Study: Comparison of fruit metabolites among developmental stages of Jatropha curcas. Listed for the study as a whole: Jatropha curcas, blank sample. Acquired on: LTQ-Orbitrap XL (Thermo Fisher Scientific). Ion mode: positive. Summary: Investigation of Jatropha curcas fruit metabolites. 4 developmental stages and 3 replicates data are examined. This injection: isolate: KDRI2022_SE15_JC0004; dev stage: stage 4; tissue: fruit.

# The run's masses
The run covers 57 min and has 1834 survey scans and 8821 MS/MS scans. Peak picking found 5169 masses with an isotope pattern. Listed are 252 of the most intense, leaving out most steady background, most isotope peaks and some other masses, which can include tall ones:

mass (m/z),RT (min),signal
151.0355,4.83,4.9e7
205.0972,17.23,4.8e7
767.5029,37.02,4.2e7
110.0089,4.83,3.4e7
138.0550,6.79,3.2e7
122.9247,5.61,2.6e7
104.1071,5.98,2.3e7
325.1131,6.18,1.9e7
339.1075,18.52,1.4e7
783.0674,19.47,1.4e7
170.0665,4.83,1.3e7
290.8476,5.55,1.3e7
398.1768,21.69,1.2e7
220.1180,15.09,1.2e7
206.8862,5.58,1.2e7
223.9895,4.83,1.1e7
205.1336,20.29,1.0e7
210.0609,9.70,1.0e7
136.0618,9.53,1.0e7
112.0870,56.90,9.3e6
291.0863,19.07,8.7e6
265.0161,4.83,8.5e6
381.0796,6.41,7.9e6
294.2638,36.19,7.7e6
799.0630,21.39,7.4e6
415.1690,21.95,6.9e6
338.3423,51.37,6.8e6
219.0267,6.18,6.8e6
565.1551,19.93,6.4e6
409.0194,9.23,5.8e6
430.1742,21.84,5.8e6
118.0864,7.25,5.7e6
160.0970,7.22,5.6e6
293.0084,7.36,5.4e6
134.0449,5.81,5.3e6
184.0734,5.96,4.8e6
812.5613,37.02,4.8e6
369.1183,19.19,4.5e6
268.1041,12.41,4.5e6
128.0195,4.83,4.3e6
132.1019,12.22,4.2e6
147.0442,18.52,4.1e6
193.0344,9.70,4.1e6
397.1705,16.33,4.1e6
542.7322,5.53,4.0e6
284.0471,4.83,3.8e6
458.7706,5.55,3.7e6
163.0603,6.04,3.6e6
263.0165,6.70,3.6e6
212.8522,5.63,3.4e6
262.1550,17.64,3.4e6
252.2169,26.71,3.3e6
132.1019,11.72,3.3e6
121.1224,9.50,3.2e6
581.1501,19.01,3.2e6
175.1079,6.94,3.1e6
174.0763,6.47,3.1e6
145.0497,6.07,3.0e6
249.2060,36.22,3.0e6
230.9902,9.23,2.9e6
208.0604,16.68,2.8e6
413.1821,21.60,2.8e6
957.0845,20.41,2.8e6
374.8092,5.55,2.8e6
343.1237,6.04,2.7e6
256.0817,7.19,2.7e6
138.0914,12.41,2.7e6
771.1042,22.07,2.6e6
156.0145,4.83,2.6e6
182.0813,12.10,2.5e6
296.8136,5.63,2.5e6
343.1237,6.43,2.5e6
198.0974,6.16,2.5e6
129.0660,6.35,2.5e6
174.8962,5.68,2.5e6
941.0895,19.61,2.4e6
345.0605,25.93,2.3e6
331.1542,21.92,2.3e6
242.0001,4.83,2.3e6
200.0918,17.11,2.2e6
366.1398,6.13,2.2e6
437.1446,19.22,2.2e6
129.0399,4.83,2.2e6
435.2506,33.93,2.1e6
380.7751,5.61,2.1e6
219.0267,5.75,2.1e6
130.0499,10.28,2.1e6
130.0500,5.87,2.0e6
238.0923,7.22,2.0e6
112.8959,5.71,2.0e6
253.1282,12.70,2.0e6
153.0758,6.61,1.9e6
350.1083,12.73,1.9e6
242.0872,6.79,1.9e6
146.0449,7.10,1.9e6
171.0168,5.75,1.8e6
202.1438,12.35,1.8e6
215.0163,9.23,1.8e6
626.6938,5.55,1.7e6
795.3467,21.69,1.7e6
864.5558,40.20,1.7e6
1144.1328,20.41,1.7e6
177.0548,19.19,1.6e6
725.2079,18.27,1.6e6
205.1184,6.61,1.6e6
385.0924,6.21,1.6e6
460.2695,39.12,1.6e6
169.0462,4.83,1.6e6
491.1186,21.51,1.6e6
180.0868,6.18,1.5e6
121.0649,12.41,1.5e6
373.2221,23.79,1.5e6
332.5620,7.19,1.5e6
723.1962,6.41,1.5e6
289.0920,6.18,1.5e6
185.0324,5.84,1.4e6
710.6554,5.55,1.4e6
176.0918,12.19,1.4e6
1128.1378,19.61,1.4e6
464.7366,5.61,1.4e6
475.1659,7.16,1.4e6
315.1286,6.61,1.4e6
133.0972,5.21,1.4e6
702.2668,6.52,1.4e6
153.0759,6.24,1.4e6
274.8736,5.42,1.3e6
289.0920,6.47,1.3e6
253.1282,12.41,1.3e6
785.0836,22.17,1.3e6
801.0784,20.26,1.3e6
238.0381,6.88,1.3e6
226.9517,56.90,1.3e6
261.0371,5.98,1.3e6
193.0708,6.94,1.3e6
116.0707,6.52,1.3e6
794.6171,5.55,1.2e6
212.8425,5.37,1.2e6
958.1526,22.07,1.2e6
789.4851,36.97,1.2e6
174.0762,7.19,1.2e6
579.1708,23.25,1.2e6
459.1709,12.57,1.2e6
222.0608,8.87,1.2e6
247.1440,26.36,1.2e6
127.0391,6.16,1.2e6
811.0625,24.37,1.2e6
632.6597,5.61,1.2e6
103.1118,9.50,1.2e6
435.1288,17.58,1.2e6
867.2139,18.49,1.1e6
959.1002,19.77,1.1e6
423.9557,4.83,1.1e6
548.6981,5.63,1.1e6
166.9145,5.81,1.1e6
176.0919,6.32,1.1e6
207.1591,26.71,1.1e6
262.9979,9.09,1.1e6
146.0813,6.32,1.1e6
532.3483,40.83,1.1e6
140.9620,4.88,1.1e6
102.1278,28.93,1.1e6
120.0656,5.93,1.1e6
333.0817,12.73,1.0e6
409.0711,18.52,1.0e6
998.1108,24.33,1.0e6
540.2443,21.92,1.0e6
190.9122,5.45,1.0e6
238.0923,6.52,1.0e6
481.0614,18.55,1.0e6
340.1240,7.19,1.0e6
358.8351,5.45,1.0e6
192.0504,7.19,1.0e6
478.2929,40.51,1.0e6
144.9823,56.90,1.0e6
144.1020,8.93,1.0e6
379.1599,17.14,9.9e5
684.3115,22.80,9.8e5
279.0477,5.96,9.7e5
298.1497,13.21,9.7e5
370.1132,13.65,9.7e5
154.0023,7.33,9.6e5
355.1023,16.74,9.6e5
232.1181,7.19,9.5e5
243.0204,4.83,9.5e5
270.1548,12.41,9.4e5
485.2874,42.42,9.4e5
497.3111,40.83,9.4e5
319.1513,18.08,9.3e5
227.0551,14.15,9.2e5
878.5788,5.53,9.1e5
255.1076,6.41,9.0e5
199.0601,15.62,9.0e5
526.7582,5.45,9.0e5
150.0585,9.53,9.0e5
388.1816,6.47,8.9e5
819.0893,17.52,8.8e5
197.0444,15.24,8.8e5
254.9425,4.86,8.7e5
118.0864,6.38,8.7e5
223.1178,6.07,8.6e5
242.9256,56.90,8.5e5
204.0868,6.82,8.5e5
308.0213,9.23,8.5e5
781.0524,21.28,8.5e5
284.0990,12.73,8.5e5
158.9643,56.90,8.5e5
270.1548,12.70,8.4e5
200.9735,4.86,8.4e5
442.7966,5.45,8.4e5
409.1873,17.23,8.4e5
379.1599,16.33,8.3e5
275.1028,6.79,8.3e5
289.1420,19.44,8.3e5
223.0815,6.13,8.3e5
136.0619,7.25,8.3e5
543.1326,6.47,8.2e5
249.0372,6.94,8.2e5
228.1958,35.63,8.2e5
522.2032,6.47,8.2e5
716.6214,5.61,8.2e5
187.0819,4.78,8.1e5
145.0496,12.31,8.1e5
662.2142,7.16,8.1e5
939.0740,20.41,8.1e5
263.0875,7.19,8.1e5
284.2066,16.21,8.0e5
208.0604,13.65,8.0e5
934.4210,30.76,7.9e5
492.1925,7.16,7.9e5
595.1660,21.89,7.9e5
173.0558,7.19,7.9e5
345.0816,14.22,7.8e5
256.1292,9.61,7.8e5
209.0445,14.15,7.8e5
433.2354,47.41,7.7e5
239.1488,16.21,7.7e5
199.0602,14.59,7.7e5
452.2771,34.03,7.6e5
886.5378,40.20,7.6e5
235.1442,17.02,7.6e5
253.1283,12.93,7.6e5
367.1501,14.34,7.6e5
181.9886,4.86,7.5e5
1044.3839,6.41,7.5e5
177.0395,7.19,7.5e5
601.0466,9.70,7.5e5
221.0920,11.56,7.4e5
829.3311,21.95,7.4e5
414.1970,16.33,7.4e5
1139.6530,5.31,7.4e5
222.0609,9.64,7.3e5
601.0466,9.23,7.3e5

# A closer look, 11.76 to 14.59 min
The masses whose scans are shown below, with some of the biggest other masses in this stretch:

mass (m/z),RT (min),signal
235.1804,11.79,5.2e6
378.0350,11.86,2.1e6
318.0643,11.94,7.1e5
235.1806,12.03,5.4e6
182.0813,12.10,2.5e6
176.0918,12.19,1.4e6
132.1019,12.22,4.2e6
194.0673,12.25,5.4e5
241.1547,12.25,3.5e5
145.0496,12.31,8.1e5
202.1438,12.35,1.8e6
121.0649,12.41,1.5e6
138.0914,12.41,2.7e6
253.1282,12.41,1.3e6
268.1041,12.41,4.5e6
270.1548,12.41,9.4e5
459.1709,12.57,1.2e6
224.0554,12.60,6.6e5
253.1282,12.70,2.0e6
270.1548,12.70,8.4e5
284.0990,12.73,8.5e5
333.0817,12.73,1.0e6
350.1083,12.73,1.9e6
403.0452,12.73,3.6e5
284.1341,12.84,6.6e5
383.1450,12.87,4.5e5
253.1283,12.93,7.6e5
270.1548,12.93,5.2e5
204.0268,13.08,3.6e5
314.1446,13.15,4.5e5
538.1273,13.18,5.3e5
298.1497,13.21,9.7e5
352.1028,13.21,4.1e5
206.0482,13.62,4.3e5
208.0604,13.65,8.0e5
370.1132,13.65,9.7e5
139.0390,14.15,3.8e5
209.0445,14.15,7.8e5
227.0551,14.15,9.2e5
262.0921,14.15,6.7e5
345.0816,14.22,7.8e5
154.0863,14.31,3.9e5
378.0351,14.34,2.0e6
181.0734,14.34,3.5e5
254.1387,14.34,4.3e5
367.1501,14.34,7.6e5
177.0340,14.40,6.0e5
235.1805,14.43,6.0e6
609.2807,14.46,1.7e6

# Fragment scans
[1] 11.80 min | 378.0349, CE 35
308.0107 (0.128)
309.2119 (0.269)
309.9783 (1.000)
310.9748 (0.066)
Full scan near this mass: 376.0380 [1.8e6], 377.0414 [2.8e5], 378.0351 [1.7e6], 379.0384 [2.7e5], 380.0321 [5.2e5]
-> Reads as inorganic or metal-containing ion. (p = 0.80)

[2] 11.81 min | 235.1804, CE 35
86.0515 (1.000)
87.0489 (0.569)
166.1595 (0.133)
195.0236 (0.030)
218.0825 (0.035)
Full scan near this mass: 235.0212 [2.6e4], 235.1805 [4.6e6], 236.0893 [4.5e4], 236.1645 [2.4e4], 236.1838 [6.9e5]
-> Tentative composition C14H23N2O+. A better scan would help confirm this. Much of the strong signal is not assigned to this ion.

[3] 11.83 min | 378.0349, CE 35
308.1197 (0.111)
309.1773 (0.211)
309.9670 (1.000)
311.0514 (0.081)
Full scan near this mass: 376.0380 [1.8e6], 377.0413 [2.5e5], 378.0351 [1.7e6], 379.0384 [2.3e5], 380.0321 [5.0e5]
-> Reads as inorganic or metal-containing ion. A better scan would help confirm this. (p = 0.78)

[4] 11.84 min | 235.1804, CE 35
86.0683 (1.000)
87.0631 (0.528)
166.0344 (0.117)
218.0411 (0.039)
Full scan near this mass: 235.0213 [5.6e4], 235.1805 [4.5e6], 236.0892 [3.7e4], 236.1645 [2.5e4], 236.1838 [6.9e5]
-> Tentative composition C14H23N2O+. Much of the strong signal is not assigned to this ion.

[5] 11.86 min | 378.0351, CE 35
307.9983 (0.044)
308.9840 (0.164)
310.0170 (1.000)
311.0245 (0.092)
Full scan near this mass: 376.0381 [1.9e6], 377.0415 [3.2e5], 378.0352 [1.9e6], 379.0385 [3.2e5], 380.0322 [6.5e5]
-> Reads as inorganic or metal-containing ion. A better scan would help confirm this. (p = 0.78)

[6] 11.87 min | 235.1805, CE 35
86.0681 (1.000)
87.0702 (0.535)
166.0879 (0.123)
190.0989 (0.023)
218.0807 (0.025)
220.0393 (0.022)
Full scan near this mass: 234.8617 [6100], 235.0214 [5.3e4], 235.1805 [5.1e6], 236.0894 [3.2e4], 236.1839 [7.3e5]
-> Tentative composition C14H23N2O+. Much of the strong signal is not assigned to this ion.

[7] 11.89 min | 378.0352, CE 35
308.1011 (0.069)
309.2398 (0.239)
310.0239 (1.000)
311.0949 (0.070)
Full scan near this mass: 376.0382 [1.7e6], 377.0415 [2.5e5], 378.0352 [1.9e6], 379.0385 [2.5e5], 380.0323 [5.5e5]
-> Reads as inorganic or metal-containing ion. A better scan would help confirm this. (p = 0.78)

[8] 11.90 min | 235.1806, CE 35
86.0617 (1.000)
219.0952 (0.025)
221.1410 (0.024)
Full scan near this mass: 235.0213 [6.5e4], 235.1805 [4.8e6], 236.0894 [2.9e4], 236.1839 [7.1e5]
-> Tentative composition C14H23N2O+. A better scan would help confirm this. Much of the strong signal is not assigned to this ion.

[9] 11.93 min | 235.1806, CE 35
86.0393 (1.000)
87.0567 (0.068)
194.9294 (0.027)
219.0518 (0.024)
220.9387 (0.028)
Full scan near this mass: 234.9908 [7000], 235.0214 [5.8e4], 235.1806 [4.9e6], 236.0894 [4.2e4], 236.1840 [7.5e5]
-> Tentative composition C14H23N2O+. A better scan would help confirm this. Much of the strong signal is not assigned to this ion.

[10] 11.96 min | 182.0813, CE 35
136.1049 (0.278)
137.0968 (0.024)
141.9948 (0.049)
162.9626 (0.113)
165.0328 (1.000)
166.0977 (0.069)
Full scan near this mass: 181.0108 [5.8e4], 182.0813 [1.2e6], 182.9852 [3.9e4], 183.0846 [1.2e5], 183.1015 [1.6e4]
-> Tentative composition C9H12NO3+. A better scan would help confirm this. Much of the strong signal is not assigned to this ion.

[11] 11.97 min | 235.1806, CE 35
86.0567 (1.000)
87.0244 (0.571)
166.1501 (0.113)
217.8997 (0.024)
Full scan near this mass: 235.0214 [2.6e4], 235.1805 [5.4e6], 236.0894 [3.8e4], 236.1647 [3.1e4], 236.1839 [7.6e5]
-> Tentative composition C14H23N2O+. A better scan would help confirm this. Much of the strong signal is not assigned to this ion.

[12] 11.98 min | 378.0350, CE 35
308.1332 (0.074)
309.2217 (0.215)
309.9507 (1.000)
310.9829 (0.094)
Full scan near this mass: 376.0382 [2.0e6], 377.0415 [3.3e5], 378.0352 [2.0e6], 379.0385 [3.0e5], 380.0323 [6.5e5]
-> Reads as inorganic or metal-containing ion. (p = 0.80)

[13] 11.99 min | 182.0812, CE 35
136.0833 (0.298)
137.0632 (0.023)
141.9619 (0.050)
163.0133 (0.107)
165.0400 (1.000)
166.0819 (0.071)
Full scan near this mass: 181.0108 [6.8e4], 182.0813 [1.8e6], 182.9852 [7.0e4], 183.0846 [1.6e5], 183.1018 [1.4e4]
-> Tentative composition C9H12NO3+. A better scan would help confirm this. Much of the strong signal is not assigned to this ion.

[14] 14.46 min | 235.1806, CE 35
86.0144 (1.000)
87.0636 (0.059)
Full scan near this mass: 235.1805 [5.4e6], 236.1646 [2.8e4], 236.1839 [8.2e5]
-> Tentative composition C14H23N2O+. (p = 0.66)

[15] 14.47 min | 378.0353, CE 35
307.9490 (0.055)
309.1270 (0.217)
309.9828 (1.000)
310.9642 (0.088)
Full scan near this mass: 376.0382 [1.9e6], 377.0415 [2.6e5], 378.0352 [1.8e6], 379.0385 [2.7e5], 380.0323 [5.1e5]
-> Reads as inorganic or metal-containing ion. (p = 0.80)

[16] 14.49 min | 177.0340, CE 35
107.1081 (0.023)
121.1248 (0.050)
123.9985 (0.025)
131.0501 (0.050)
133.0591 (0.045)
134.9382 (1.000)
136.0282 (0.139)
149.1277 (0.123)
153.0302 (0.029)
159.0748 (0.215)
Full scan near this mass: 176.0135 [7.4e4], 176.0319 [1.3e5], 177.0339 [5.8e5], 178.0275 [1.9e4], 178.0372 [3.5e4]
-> Reads as inorganic or metal-containing ion. A better scan would help confirm this. (p = 0.78)

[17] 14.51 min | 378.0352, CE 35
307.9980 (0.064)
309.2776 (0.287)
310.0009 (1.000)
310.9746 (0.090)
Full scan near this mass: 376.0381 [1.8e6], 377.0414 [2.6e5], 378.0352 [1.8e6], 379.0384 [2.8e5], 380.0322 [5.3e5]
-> Reads as inorganic or metal-containing ion. A better scan would help confirm this. (p = 0.78)

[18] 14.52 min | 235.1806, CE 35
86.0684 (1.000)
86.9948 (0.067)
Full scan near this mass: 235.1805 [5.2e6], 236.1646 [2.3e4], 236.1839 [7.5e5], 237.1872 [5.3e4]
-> Tentative composition C14H23N2O+. Much of the strong signal is not assigned to this ion.

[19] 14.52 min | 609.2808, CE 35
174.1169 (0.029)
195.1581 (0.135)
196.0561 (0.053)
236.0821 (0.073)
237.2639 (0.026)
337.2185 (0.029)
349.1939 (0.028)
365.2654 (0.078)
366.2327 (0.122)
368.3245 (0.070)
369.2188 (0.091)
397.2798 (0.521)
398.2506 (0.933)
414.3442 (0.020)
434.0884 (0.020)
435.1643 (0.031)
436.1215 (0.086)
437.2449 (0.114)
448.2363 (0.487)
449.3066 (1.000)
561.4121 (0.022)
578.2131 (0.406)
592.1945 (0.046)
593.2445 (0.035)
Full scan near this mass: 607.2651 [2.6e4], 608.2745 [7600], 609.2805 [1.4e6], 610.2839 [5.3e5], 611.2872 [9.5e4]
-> Tentative composition C33H41N2O9+. A better scan would help confirm this.

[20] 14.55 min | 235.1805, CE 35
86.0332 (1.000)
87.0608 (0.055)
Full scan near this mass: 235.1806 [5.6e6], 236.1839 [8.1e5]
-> Tentative composition C14H23N2O+. Much of the strong signal is not assigned to this ion.

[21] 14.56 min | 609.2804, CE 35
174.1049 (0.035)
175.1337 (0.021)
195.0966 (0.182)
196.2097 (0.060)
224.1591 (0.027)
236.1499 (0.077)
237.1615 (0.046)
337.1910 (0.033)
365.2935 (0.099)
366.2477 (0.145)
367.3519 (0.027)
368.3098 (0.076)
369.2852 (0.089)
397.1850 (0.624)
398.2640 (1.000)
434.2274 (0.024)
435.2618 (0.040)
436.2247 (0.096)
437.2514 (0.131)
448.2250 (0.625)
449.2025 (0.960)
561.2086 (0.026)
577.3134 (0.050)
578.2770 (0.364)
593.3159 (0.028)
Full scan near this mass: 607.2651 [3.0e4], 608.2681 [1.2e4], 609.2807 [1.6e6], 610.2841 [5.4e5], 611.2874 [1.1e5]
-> Tentative composition C33H41N2O9+. A better scan would help confirm this. (p = 0.88).
Peak assignments: 448.2250 C31H30NO2+ | 397.1850 C20H29O8+ | 365.2935 C25H37N2+ | 236.1499 C10H22NO5+ | 195.0966 C6H15N2O5+

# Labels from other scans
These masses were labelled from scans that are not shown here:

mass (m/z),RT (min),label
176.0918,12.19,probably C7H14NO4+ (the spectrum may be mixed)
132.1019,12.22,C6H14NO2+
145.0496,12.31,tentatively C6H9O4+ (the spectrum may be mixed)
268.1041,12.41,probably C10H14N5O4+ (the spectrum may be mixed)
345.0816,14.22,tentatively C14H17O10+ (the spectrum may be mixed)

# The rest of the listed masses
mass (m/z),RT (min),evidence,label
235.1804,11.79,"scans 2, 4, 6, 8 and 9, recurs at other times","tentatively C14H23N2O+ (the spectrum may be mixed) (perhaps background, or a peak's tail)"
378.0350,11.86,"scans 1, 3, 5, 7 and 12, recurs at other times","probably an inorganic or metal-containing ion (perhaps background, or a peak's tail)"
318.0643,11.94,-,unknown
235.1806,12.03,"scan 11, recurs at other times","tentatively C14H23N2O+ (the spectrum may be mixed) (perhaps background, or a peak's tail)"
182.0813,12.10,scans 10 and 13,tentatively C9H12NO3+ (the spectrum may be mixed)
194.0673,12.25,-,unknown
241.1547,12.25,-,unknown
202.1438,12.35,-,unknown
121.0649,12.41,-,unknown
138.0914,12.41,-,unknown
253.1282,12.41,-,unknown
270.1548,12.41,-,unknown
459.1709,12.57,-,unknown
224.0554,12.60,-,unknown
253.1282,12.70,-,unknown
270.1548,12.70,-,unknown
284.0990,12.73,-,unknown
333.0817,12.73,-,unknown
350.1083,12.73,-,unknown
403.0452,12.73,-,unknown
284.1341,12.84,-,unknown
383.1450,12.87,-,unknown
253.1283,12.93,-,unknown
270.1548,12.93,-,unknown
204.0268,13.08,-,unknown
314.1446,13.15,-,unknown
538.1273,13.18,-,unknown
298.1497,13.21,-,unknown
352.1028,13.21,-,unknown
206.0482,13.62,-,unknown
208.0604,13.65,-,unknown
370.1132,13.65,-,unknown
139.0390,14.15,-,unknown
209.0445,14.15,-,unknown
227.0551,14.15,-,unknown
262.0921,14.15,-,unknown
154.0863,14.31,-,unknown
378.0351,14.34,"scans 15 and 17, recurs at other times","probably an inorganic or metal-containing ion (perhaps background, or a peak's tail)"
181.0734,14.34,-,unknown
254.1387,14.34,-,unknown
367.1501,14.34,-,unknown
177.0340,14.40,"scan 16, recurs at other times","probably an inorganic or metal-containing ion (perhaps background, or a peak's tail)"
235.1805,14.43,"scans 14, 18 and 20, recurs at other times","tentatively C14H23N2O+ (perhaps background, or a peak's tail)"
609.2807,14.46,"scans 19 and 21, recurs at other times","tentatively C33H41N2O9+ (perhaps background, or a peak's tail)"